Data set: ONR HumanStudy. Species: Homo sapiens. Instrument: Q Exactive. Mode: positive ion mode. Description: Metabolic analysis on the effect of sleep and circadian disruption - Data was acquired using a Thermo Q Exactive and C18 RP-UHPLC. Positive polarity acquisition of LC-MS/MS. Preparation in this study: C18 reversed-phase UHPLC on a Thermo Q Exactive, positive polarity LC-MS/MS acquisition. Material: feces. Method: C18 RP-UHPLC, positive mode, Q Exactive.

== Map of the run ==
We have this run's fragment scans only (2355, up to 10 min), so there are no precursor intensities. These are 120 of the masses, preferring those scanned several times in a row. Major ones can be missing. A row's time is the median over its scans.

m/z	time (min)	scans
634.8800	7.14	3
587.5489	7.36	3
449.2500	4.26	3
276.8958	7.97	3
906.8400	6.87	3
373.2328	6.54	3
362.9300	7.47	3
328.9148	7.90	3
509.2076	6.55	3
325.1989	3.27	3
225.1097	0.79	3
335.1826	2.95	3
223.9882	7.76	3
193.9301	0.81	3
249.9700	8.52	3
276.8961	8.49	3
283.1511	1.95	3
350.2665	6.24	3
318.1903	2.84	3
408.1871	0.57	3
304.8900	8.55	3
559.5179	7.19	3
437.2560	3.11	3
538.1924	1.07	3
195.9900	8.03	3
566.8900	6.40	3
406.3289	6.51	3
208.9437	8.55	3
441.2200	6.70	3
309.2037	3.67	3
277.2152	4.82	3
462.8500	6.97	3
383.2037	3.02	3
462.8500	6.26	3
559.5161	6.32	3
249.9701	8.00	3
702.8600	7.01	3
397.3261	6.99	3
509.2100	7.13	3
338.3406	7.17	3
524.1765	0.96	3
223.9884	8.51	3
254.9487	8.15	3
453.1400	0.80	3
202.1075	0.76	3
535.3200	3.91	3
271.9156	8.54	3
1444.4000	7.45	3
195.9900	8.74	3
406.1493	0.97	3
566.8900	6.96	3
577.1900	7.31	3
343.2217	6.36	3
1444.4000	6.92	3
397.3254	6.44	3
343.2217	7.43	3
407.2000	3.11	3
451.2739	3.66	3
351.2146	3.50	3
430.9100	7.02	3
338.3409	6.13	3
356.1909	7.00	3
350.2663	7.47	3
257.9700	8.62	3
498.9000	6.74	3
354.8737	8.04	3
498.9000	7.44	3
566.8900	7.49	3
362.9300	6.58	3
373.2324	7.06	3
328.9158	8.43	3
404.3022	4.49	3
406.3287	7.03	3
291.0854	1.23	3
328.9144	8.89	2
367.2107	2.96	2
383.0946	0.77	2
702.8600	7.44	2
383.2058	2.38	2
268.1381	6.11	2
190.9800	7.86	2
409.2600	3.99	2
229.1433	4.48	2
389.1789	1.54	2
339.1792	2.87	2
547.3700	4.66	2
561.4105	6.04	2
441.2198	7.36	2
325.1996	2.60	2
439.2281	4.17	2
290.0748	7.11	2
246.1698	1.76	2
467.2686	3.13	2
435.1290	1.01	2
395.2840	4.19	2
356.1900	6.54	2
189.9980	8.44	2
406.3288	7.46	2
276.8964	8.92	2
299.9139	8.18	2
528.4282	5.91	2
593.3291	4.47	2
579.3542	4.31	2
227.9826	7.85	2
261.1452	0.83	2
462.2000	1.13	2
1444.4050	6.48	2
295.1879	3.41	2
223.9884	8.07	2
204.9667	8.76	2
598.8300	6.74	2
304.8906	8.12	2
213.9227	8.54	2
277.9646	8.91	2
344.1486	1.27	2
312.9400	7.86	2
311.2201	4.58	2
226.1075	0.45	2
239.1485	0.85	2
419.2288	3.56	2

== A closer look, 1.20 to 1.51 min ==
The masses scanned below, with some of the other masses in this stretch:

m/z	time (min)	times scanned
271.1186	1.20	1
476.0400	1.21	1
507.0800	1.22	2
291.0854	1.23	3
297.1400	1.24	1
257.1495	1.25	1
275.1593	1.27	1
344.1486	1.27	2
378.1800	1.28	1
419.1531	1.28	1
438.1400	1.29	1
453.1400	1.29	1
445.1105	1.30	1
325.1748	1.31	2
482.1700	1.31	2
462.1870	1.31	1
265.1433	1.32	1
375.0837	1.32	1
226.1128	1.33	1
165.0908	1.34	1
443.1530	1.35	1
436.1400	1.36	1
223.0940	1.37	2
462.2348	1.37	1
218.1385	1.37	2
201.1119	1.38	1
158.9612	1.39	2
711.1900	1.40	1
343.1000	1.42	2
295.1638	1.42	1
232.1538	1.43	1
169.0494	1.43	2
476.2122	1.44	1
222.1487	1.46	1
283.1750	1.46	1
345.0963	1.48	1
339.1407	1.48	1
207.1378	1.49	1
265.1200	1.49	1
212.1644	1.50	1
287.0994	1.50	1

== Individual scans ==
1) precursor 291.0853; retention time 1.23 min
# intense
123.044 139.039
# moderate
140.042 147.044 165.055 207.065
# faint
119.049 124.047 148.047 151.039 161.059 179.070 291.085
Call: Peaks explained: 207.065 C11H11O4+, 165.055 C9H9O3+, 161.059 C10H9O2+, 147.044 C9H7O2+, 139.039 C7H7O3+, 123.044 C7H7O2+. C15H14O6, seen as [M+H]+. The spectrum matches epicatechin, Oc1cc(O)c2c(c1)OC(c1ccc(O)c(O)c1)C(O)C2 (MSI level 2). Alternative with the same formula: 3`,4,4`,5,7-Pentahydroxyflavan (Oc1cc(O)c2c(c1)OC(c1ccc(O)c(O)c1)CC2O). (Phenylpropanoids and polyketides / Flavonoids)

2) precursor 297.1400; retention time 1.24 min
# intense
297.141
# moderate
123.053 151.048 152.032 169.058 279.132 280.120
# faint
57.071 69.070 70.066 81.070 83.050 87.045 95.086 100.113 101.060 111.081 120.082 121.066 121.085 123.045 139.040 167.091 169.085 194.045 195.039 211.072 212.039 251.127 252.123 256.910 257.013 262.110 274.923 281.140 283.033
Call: Ion C12H22N2NaO5+, likely [M+Na]+ of C12H22N2O5; structure open. Another ion of the same compound would help confirm this.

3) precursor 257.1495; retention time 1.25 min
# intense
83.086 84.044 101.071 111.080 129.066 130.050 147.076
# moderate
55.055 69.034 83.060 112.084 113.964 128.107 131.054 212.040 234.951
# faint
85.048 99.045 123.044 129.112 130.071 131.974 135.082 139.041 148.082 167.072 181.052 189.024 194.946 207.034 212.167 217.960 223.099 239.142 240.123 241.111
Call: Peaks explained: 147.076 C5H11N2O3+, 130.050 C5H8NO3+, 111.080 C7H11O+. The ion is C12H21N2O4+. Likely class: Carboxylic acids and derivatives.

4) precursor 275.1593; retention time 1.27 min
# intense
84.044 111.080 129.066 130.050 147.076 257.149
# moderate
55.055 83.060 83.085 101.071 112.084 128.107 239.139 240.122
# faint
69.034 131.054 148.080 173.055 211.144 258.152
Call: Elutes with scan 2, and the two masses fit one molecule, C12H22N2O5, as [M+Na]+ there and [M+H]+ here. The ion is then C12H23N2O5+.

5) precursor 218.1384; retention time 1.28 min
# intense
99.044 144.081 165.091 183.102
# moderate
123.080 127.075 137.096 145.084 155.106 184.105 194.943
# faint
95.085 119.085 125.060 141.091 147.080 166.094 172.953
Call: Peaks explained: 183.102 C10H15O3+, 165.091 C10H13O2+, 99.044 C5H7O2+. Ion C10H20NO4+, likely [M+NH4]+ of C10H16O4; structure open.
Possible structures for C10H16O4 [M+NH4]+ (probability):
- 6,9-dioxo-decanoic acid, CC(=O)CCC(=O)CCCCC(=O)O 0.44
- none of these 0.56

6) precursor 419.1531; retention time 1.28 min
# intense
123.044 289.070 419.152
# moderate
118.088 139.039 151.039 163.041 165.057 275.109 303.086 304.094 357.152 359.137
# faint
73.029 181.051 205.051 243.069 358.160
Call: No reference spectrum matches. No formula scored well. Low-mass fragments fit 118.088 C5H12NO2+, 73.029 C3H5O2+.

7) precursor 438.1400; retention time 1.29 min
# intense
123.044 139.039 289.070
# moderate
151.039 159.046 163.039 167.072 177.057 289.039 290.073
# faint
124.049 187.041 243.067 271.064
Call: Assigned ions: 289.070 C15H13O6+, 271.064 C8H15O10+, 163.039 C9H7O3+, 151.039 C8H7O3+, 139.039 C7H7O3+, 123.044 C7H7O2+. Ion C20H24NO10+, likely [M+NH4]+ of C20H20O10; structure open. Likely class: Flavonoids.

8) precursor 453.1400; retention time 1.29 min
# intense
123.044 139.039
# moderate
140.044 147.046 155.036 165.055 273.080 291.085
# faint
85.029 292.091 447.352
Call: Assigned product ions: 291.085 C15H15O6+, 273.080 C8H17O10+, 165.055 C9H9O3+, 139.039 C7H7O3+, 123.044 C7H7O2+. Ion C21H25O11+, likely [M+H]+ of C21H24O11; structure open. Likely class: Flavonoids.
Possible structures for C21H24O11 [M+H]+ (probability):
- Catechin 7-O-glucopyranoside, OCC1OC(Oc2cc(O)c3c(c2)OC(c2ccc(O)c(O)c2)C(O)C3)C(O)C(O)C1O 0.50
- Catechin-5-O-glucoside, OCC1OC(Oc2cc(O)cc3c2CC(O)C(c2ccc(O)c(O)c2)O3)C(O)C(O)C1O 0.17
- Catechin 4'-O-glucopyranoside, OCC1OC(Oc2ccc(C3Oc4cc(O)cc(O)c4CC3O)cc2O)C(O)C(O)C1O 0.07
- Catechin 3'-glucoside, OCC1OC(Oc2cc(C3Oc4cc(O)cc(O)c4CC3O)ccc2O)C(O)C(O)C1O 0.05
- none of these 0.21

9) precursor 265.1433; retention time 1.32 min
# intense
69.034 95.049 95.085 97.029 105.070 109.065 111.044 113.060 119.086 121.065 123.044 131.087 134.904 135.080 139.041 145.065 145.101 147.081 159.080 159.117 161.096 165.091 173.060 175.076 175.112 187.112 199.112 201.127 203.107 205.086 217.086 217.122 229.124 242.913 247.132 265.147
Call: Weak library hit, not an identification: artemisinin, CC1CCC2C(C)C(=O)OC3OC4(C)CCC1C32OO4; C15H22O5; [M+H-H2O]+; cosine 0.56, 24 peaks. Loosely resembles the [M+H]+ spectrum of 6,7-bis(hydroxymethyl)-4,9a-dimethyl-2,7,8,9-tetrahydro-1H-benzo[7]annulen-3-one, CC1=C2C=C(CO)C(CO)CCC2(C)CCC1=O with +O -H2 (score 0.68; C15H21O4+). Candidate ion formulas, none certain: C15H21O4+ 0.87. Assuming C15H21O4+: assigned product ions: 247.132 C15H19O3+, 203.107 C13H15O2+, 175.076 C11H11O2+, 135.080 C9H11O+. Precursor loses H2O to 247.132, 2 H2O to 229.124, CH2O2 + H2O to 201.127, C6H10O4 to 119.086.

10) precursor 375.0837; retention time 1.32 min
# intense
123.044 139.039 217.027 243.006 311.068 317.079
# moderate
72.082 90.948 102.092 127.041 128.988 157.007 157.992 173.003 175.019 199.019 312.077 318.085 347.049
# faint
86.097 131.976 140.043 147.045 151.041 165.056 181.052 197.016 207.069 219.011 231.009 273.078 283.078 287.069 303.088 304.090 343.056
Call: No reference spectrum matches. Candidate ion formulas, none certain: C18H19N2O3S2+ 0.19. Precursor loses CH2O2 + H2O to 311.068. Low-mass fragments fit 102.092 C5H12NO+, 72.082 C4H10N+.

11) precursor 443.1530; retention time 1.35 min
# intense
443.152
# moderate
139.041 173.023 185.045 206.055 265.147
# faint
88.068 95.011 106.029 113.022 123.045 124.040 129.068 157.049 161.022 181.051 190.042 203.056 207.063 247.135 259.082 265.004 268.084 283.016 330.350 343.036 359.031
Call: Assigned ions: 259.082 C11H15O7+, 185.045 C8H9O5+, 181.051 C9H9O4+, 123.045 C7H7O2+. Ion C18H28NaO11+, likely [M+Na]+ of C18H28O11; structure open.

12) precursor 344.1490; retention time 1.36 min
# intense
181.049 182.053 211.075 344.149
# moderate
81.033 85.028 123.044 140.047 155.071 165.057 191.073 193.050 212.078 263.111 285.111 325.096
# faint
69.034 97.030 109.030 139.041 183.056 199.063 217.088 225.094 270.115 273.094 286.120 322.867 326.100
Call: Fragments: 285.111 C17H17O4+, 211.075 C14H11O2+, 193.050 C10H9O4+, 181.049 C9H9O4+, 123.044 C7H7O2+, 81.033 C5H5O+. The ion is C19H22NO5+.

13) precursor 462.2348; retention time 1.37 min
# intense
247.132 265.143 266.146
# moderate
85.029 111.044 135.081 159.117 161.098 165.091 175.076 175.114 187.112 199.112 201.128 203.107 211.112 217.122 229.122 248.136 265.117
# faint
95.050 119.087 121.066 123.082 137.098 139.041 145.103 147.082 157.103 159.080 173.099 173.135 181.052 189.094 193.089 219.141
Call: Assigned ions: 265.143 C15H21O4+, 247.132 C15H19O3+, 203.107 C13H15O2+. Ion C21H36NO10+, likely [M+NH4]+ of C21H32O10; structure open. Likely class: Prenol lipids.
Possible structures for C21H32O10 [M+NH4]+ (probability):
- dihydrophaseic acid 4-O-glucoside, CC(C=CC1(O)C2(C)COC1(C)CC(OC1OC(CO)C(O)C(O)C1O)C2)=CC(=O)O 0.28
- CC1C2(OC3OC(CO)C(O)C(O)C3O)CC34CC(=O)OC3(CC(O)C4C)C1(C)CO2 0.05
- none of these 0.67

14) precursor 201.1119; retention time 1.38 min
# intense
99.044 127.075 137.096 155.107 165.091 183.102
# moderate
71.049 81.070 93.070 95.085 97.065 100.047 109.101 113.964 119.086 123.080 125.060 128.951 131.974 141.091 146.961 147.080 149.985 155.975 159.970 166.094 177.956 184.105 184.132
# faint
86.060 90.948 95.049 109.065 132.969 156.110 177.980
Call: Comes out with scan 5, and together they fit one molecule, C10H16O4, as [M+NH4]+ there and [M+H]+ here. So this ion is probably C10H17O4+.

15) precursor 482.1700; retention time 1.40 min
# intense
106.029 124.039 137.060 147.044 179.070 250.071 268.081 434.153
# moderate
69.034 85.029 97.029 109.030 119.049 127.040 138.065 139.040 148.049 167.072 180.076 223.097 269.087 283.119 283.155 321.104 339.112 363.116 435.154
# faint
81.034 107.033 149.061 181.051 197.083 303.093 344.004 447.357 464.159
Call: Peaks explained: 179.070 C10H11O3+, 147.044 C9H7O2+, 137.060 C8H9O2+, 124.039 C6H6NO2+. Ion C22H28NO11+, likely [M+H]+ of C22H27NO11; structure open. Likely class: Organooxygen compounds.
Possible structures for C22H27NO11 [M+H]+ (probability):
- COc1cc(C(O)C(O)CO)ccc1OC1OC(COC(=O)c2cccnc2)C(O)C(O)C1O (in silico) 0.21
- none of these 0.79

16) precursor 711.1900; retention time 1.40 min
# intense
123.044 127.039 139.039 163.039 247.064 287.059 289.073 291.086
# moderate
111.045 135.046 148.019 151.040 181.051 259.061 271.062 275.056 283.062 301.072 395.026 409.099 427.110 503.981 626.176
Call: Fragments: 291.086 C15H15O6+, 163.039 C9H7O3+, 139.039 C7H7O3+, 127.039 C6H7O3+. Ion C35H35O16+, likely [M+H]+ of C35H34O16; structure open. Likely class: Flavonoids.
Possible structures for C35H34O16 [M+H]+ (probability):
- Oc1cc(O)c2c(c1)OC(c1ccc(O)c(O)c1)C(OC1OCC(O)C(O)C1O)C2c1c(O)cc(O)c2c1OC(c1ccc(O)c(O)c1)C(O)C2 (in silico) 0.16
- Oc1cc(O)c2c(c1)OC(c1ccc(O)c(O)c1)C(O)C2c1c(OC2OCC(O)C(O)C2O)cc(O)c2c1OC(c1ccc(O)c(O)c1)C(O)C2 0.06
- none of these 0.78

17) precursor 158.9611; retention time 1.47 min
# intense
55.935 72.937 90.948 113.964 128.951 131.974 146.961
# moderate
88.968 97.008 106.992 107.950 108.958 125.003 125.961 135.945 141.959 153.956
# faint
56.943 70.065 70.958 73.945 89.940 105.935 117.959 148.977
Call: Likely inorganic or metal-containing ion.

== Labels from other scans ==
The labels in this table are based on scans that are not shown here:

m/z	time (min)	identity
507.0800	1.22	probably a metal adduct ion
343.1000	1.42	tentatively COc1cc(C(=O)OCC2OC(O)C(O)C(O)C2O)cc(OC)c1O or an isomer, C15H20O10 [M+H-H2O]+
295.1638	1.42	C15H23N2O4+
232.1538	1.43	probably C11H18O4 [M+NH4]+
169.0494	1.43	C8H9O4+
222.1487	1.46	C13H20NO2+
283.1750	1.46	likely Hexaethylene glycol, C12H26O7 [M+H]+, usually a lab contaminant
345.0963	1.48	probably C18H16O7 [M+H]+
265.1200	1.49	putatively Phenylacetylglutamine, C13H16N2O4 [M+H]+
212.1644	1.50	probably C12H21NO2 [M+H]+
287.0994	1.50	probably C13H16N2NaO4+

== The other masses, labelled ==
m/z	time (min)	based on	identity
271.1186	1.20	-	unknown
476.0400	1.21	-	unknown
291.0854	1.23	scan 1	putatively epicatechin or an isomer, C15H14O6 [M+H]+
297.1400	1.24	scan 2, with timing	probably [M+Na]+ of the molecule that gives 275.1593 (C12H22N2O5)
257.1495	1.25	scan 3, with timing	probably [M+H-H2O]+ of the molecule that gives 275.1593 (C12H22N2O5)
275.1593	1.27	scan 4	probably C12H22N2O5 [M+H]+
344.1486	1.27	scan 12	C19H22NO5+
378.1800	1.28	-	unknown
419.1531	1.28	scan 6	unknown
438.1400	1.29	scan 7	probably C20H20O10 [M+NH4]+
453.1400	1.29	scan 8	probably C21H24O11 [M+H]+
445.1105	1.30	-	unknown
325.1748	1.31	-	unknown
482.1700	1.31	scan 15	probably C22H27NO11 [M+H]+
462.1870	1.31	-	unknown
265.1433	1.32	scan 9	unknown
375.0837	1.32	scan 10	unknown
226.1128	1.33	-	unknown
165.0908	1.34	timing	probably [M+H-2H2O]+ of the molecule that gives 218.1385 (C10H16O4)
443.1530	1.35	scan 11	probably C18H28O11 [M+Na]+
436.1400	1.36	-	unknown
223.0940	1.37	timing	probably [M+Na]+ of the molecule that gives 218.1385 (C10H16O4)
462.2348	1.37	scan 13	probably C21H32O10 [M+NH4]+
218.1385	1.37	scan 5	probably C10H16O4 [M+NH4]+
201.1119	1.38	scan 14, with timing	probably [M+H]+ of the molecule that gives 218.1385 (C10H16O4)
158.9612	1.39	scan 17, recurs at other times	probably an inorganic or metal-containing ion (perhaps background, or a peak's tail)
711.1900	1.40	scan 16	probably C35H34O16 [M+H]+
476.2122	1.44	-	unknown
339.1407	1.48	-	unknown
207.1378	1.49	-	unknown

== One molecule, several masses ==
- At 1.27 min, 3 masses probably come from one molecule, C12H22N2O5: 275.1593 [M+H]+, 297.1400 [M+Na]+ and 257.1495 [M+H-H2O]+.
- At 1.37 min, 4 masses probably come from one molecule, C10H16O4: 218.1385 [M+NH4]+, 201.1119 [M+H]+, 223.0940 [M+Na]+ and 165.0908 [M+H-2H2O]+.